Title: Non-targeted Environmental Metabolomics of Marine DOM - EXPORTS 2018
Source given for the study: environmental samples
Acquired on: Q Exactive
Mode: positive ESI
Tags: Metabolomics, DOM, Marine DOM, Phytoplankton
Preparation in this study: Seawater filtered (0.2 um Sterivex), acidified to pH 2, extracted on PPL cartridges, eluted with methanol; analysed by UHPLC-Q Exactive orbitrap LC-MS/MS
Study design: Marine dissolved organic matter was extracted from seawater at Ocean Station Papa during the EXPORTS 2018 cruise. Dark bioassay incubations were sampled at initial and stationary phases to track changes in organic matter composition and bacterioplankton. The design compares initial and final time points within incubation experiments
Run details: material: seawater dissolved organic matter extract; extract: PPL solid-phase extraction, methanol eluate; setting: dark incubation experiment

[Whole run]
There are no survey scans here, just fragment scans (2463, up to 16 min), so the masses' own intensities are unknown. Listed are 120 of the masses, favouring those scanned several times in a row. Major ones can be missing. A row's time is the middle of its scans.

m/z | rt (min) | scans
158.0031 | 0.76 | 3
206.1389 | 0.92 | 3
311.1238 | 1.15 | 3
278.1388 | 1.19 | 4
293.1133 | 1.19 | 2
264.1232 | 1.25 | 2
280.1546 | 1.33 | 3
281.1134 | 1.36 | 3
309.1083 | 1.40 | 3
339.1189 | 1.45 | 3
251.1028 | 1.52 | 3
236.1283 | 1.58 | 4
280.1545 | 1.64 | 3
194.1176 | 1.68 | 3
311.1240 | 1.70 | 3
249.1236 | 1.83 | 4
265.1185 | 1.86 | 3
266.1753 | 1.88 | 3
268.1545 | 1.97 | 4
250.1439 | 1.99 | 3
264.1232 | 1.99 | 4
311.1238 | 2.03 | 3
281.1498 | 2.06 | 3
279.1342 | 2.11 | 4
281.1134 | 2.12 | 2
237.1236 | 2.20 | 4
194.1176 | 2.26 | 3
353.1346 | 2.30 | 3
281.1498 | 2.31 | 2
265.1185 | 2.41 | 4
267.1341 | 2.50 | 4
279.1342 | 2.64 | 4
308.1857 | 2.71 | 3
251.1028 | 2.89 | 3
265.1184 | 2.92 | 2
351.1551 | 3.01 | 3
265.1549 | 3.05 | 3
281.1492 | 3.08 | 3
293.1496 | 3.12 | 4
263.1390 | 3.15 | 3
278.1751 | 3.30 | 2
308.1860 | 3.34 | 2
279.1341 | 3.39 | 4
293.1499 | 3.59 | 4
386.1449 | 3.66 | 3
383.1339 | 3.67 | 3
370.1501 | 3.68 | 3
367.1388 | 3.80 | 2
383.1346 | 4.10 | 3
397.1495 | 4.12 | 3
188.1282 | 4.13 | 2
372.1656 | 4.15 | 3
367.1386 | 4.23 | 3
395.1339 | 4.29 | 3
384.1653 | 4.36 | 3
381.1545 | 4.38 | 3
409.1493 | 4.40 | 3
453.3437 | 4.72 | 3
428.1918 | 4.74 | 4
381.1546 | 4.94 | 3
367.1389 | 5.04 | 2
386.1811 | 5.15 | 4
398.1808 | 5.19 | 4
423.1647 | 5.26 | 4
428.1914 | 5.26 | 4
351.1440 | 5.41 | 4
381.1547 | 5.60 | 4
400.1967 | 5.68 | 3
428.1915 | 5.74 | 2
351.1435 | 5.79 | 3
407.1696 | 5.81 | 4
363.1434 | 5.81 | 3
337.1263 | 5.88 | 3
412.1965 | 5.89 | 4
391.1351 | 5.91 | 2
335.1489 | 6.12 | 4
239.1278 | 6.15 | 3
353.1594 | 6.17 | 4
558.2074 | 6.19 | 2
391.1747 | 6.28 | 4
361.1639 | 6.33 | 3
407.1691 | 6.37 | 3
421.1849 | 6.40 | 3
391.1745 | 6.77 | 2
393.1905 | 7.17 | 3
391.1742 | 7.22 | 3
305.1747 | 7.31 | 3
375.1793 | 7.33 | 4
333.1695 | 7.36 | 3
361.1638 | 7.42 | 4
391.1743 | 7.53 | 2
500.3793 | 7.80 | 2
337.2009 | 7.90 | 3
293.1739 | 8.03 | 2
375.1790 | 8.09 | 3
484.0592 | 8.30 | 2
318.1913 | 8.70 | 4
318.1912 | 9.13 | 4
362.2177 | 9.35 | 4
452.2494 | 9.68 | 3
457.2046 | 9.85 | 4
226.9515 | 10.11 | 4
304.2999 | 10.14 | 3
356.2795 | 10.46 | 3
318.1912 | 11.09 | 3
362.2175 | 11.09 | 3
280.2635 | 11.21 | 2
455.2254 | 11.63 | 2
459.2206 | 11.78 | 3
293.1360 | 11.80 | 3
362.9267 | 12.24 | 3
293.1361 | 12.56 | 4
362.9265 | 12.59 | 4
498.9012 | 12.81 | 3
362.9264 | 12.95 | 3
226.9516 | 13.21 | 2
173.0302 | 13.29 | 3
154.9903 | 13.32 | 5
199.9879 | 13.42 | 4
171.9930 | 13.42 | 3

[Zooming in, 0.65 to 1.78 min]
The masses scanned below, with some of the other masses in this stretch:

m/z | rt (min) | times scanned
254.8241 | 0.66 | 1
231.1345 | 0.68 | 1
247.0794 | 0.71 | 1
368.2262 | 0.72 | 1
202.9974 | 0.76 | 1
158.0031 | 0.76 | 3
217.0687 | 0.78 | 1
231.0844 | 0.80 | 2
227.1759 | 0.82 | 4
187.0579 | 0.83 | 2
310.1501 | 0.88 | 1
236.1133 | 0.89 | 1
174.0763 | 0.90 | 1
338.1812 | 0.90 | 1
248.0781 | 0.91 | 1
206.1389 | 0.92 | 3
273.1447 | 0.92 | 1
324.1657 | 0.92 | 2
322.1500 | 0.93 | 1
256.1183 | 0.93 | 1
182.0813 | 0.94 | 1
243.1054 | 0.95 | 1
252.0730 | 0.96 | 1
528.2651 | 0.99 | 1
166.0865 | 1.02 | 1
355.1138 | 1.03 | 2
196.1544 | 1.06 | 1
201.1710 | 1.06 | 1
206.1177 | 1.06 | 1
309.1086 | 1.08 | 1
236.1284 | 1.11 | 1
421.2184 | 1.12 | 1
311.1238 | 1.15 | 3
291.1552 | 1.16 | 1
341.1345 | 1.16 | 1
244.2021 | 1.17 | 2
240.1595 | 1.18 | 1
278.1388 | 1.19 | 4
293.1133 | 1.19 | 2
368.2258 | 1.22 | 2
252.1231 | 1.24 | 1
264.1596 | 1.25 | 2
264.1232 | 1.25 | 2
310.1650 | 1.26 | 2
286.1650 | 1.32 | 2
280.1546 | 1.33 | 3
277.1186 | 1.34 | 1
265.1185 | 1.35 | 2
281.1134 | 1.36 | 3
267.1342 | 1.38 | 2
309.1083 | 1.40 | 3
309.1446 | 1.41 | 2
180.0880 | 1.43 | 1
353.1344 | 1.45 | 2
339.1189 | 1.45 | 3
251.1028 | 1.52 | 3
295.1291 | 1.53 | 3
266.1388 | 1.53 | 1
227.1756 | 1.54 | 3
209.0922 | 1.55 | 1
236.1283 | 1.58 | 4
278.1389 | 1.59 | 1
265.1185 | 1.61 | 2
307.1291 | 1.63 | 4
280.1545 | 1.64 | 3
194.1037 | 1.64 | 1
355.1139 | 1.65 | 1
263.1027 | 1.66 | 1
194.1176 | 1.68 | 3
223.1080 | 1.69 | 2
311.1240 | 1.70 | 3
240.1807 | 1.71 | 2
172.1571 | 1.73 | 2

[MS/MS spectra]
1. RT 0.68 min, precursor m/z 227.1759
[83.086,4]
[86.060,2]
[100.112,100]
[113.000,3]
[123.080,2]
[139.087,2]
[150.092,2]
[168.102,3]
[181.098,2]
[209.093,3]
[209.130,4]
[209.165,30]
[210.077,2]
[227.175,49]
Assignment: The ion is C12H23N2O2+.

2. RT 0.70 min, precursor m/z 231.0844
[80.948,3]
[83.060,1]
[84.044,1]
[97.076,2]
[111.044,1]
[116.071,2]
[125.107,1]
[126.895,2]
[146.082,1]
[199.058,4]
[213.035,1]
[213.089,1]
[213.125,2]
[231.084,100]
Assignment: Mass differences fit CH4O to 199.058. Best ion formula, uncertain: C8H16NaO6+. The call may need more than this one scan.

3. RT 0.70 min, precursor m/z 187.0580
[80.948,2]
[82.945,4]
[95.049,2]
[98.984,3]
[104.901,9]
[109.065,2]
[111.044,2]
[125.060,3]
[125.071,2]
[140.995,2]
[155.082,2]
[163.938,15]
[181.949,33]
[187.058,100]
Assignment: Best ion formula, uncertain: C6H12NaO5+.

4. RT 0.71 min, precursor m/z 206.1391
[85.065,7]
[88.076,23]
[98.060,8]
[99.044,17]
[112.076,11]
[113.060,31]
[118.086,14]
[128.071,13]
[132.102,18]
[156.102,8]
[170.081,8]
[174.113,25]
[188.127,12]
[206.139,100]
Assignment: The ion is C9H20NO4+.

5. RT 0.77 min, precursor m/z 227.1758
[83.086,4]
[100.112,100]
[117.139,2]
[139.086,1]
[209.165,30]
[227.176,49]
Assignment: The ion is C12H23N2O2+.

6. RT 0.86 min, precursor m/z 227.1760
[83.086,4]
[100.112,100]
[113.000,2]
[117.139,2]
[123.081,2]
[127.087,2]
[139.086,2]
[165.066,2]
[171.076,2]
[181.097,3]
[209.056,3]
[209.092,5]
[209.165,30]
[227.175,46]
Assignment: Mass differences fit H2O to 209.165. C12H23N2O2+; most likely C12H22N2O2 as [M+H]+. No structure assigned.
Chance of each structure for C12H22N2O2 [M+H]+:
- 1,8-diazacyclotetradecane-2,7-dione, O=C1CCCCC(=O)NCCCCCCN1 0.47
- not listed 0.53

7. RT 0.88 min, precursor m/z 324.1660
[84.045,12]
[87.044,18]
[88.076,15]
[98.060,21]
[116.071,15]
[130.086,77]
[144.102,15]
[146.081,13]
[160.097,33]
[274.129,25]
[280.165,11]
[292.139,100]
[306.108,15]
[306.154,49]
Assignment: Mass differences fit H2O to 306.154, CH4O to 292.139, C6H12O6 to 144.102. The ion is C13H26NO8+. A better scan would help confirm this.

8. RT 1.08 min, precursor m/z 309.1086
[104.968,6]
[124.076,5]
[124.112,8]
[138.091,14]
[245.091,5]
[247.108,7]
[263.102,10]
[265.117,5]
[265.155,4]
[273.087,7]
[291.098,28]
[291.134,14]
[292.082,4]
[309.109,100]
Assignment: Mass differences fit NH3 to 292.082, H2O to 291.098, 2 H2O to 273.087, CH2O2 to 263.102. C14H17N2O6+; most likely C14H16N2O6 as [M+H]+. No structure assigned.
Chance of each structure for C14H16N2O6 [M+H]+:
- Indicaxanthin, O=C([O-])C1=CC(=CC=[N+]2CCCC2C(=O)O)CC(C(=O)O)N1 0.10
- not listed 0.90

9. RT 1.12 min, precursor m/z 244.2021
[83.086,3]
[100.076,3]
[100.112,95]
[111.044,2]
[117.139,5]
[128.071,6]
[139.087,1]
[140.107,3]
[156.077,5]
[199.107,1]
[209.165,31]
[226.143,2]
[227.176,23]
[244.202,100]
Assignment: Mass differences fit NH3 to 227.176, H2O + NH3 to 209.165. [M+H]+ of C12H25N3O2; best candidate, uncertain: N'-(6-aminohexyl)hexanediamide, NCCCCCCNC(=O)CCCCC(N)=O.
Chance of each structure for C12H25N3O2 [M+H]+:
- N'-(6-aminohexyl)hexanediamide, NCCCCCCNC(=O)CCCCC(N)=O 0.52
- not listed 0.48

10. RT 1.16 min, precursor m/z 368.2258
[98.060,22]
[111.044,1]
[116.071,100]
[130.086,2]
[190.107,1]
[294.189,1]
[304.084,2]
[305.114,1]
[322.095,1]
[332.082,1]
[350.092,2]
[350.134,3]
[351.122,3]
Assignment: Low-mass fragments fit 116.071 C5H10NO2+, 98.060 C5H8NO+. Candidate ion formulas, none certain: C20H34NO3S+ 0.74. If right, neutral C20H33NO3S, [M+H]+.

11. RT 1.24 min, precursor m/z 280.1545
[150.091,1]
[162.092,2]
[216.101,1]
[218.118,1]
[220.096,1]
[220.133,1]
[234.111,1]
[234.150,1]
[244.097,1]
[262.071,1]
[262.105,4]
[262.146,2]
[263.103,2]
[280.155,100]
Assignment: Mass differences fit CH2O2 to 234.150, C2H4O2 to 220.133. The ion is C15H22NO4+. A better scan would help confirm this.

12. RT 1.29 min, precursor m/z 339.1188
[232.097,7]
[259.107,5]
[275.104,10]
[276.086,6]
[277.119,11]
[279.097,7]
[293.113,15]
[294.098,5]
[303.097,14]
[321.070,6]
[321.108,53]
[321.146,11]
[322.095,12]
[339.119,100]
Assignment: C15H19N2O7+; most likely C15H18N2O7 as [M+H]+. No structure assigned.

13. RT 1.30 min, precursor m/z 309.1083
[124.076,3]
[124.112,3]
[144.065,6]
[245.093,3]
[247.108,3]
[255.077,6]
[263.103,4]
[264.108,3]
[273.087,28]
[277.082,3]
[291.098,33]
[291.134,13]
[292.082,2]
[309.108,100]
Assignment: Mass differences fit H2O to 291.098, 2 H2O to 273.087, CH2O2 to 263.103, 3 H2O to 255.077. C14H17N2O6+; most likely C14H16N2O6 as [M+H]+. No structure assigned.

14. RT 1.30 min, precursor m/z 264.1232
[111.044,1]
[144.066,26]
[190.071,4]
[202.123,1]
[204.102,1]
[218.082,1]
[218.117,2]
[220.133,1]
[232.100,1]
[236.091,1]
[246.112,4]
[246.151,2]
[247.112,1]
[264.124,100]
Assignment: Mass differences fit H2O to 246.112. C14H18NO4+; most likely C14H17NO4 as [M+H]+. No structure assigned.
Chance of each structure for C14H17NO4 [M+H]+:
- 2-morpholin-4-yl-4-oxo-4-phenylbutanoic acid, O=C(CC(C(=O)O)N1CCOCC1)c1ccccc1 0.31
- not listed 0.69

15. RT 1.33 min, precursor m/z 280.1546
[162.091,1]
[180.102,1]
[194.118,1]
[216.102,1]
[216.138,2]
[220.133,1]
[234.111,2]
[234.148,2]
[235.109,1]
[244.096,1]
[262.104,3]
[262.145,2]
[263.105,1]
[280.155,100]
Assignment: Mass differences fit C2H4O2 to 220.133, CH2O2 + H2O to 216.138. The ion is C15H22NO4+.

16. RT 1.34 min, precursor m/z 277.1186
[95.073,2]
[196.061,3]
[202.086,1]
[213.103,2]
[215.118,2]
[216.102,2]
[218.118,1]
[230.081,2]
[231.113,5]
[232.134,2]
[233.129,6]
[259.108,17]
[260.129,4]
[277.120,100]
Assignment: The ion is C14H17N2O4+.

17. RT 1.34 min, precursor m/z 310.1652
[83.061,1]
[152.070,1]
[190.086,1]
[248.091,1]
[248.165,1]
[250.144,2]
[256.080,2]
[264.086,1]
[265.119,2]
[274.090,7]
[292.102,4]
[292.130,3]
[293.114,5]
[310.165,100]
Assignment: Mass differences fit C2H4O2 to 250.144. Best ion formula, uncertain: C16H24NO5+. Another ion of the same compound would help confirm this.

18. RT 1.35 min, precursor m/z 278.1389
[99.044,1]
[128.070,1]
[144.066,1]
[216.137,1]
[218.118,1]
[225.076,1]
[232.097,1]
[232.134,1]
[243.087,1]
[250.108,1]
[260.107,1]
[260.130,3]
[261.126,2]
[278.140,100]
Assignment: Mass differences fit C2H4 to 250.108, CH2O2 to 232.134, C2H6O to 232.097, C2H4O2 to 218.118. C15H20NO4+; most likely C15H19NO4 as [M+H]+. No structure assigned.

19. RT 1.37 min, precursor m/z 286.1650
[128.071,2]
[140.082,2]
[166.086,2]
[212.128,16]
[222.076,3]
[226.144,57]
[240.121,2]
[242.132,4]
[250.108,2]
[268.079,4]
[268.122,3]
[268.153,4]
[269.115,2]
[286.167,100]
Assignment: Mass differences fit C2H4O2 to 226.144. Candidate ion formulas, none certain: C14H24NO5+ 0.91. If right, neutral C14H23NO5, [M+H]+.

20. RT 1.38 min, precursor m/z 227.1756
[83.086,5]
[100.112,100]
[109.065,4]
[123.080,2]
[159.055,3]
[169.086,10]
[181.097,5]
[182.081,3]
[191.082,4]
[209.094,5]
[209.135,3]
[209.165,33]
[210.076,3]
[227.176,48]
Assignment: Mass differences fit H2O to 209.165. C12H23N2O2+; most likely C12H22N2O2 as [M+H]+. No structure assigned.
Chance of each structure for C12H22N2O2 [M+H]+:
- 1,8-diazacyclotetradecane-2,7-dione, O=C1CCCCC(=O)NCCCCCCN1 0.46
- not listed 0.54

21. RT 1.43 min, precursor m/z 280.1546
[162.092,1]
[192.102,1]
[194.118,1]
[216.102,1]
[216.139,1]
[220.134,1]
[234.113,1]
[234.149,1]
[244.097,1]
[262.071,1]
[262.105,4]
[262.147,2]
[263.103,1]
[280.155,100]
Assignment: Mass differences fit CH2O2 to 234.149, C2H6O to 234.113, C2H4O2 to 220.134, CH2O2 + H2O to 216.139. The ion is C15H22NO4+.

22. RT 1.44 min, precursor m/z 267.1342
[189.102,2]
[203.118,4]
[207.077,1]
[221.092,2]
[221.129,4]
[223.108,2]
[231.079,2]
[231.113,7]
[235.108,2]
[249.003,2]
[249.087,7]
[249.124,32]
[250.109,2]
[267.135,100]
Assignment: The ion is C13H19N2O4+.

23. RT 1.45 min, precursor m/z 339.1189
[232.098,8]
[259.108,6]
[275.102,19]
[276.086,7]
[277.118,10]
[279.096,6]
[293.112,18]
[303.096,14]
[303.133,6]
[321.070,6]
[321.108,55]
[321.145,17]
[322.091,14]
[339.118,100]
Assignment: Mass differences fit H2O to 321.108, CH2O2 to 293.112. C15H19N2O7+; most likely C15H18N2O7 as [M+H]+. No structure assigned.

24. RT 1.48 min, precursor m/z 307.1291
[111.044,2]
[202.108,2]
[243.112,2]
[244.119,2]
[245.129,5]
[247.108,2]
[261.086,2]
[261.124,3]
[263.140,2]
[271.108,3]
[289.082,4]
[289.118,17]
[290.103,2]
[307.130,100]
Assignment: The ion is C15H19N2O5+.

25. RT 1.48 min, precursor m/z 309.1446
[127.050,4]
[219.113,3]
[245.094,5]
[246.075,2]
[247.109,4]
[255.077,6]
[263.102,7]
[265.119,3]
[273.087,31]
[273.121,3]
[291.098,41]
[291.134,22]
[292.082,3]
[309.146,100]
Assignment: Mass differences fit H2O to 291.134, C2H6O to 263.102. The ion is C15H21N2O5+. A better scan would help confirm this.

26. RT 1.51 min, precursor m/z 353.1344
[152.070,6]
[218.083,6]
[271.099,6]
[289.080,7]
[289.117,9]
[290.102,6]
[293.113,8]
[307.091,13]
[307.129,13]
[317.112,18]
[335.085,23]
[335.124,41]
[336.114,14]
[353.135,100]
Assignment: Mass differences fit H2O to 335.124, CH2O2 to 307.129, C2H4O2 to 293.113. Best ion formula, uncertain: C16H21N2O7+.

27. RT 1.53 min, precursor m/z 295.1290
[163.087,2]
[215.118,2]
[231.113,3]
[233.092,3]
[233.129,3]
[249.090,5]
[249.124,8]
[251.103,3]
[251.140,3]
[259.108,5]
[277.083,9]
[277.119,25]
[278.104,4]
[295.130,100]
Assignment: The ion is C14H19N2O5+.

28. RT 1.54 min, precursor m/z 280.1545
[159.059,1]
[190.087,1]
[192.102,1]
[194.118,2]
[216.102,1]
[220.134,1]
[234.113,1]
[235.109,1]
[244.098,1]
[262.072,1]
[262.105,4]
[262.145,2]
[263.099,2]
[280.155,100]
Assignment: Mass differences fit C2H6O to 234.113, C2H4O2 to 220.134. The ion is C15H22NO4+.

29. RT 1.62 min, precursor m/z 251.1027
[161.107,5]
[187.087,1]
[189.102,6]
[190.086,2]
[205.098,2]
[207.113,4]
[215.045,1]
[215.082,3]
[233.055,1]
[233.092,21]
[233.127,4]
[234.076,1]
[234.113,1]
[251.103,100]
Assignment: The ion is C12H15N2O4+.

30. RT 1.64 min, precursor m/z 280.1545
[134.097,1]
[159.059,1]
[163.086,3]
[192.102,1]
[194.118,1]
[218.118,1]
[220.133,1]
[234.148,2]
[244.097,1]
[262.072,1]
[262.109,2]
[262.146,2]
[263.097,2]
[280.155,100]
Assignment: Mass differences fit CH2O2 to 234.148, C2H4O2 to 220.133, C6H10O4 to 134.097. The ion is C15H22NO4+.

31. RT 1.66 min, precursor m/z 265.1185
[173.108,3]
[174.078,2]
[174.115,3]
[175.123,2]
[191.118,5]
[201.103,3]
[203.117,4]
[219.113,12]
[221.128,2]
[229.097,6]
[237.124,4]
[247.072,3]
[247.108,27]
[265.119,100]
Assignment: The ion is C13H17N2O4+.

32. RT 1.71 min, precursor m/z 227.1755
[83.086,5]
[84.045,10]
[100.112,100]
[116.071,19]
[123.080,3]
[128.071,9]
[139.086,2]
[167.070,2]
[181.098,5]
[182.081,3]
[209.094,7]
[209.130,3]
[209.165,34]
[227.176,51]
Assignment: Best ion formula, uncertain: C12H23N2O2+.

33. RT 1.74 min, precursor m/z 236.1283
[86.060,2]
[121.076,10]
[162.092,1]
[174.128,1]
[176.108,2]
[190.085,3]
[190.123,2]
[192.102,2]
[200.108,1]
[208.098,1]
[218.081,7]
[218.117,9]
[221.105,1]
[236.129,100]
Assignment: Mass differences fit H2O to 218.117, CH2O2 to 190.123, C2H6O to 190.085, C2H4O2 to 176.108. The ion is C13H18NO3+.

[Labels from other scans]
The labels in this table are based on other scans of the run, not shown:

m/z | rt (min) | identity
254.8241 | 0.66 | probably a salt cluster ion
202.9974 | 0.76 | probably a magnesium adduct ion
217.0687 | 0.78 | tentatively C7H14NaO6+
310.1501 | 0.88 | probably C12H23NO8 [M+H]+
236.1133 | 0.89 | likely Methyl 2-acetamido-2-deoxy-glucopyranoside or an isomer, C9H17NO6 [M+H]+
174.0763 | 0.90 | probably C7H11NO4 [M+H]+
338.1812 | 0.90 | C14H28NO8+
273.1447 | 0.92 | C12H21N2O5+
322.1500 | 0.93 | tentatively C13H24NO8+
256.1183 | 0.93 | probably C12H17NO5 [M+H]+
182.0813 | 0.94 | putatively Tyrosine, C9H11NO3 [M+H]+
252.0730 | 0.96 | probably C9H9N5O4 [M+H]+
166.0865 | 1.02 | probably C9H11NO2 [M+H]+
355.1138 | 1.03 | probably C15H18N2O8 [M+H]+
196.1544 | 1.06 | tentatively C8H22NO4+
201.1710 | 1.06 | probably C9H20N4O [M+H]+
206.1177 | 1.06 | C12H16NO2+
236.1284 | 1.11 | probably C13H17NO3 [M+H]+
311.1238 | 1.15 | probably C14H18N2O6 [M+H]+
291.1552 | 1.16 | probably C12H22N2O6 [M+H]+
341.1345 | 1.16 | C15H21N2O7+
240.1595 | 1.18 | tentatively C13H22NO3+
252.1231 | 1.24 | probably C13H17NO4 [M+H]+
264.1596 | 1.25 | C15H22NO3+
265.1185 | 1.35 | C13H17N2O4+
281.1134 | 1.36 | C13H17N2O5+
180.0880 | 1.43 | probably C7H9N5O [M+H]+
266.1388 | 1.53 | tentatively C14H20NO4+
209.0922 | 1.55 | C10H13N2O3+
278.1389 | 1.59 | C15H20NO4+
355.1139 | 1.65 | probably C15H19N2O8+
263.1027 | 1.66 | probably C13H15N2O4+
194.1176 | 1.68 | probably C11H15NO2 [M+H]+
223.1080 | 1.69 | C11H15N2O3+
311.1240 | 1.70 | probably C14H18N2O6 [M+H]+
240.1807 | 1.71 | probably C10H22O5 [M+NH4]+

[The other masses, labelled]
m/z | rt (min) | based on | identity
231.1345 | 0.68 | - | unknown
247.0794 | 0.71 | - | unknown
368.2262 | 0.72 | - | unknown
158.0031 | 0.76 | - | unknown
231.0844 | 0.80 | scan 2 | tentatively C8H16NaO6+
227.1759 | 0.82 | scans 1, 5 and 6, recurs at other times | probably C12H22N2O2 [M+H]+ (perhaps background, or a peak's tail)
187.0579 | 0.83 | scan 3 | tentatively C6H12NaO5+
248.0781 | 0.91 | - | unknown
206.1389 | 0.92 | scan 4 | C9H20NO4+
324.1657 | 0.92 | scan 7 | probably C13H26NO8+
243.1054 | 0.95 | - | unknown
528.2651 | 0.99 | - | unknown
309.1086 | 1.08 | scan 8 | probably C14H16N2O6 [M+H]+
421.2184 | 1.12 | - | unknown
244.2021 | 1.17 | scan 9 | tentatively N'-(6-aminohexyl)hexanediamide, C12H25N3O2 [M+H]+, usually a lab contaminant
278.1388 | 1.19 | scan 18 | probably C15H19NO4 [M+H]+
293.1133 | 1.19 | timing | probably [M+H-H2O]+ of the molecule that gives 311.1238 (C14H18N2O6)
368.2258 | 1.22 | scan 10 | unknown
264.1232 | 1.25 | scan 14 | probably C14H17NO4 [M+H]+
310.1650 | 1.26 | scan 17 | tentatively C16H24NO5+
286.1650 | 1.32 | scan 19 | unknown
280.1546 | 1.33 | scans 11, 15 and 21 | probably C15H22NO4+
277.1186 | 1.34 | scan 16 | C14H17N2O4+
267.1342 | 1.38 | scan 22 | C13H19N2O4+
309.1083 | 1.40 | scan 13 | probably C14H16N2O6 [M+H]+
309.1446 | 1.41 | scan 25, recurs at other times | probably C15H21N2O5+ (perhaps background, or a peak's tail)
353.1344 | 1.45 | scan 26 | tentatively C16H21N2O7+
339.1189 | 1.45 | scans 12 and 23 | probably C15H18N2O7 [M+H]+
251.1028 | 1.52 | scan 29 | C12H15N2O4+
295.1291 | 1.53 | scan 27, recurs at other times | C14H19N2O5+ (perhaps background, or a peak's tail)
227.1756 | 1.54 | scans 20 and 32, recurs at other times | probably C12H22N2O2 [M+H]+ (perhaps background, or a peak's tail)
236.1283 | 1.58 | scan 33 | C13H18NO3+
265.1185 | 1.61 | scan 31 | C13H17N2O4+
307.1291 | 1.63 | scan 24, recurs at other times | C15H19N2O5+ (perhaps background, or a peak's tail)
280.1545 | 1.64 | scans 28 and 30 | C15H22NO4+
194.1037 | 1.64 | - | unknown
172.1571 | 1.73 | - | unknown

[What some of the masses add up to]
- At 1.15 min, 2 masses probably come from one molecule, C14H18N2O6: 311.1238 [M+H]+ and 293.1133 [M+H-H2O]+.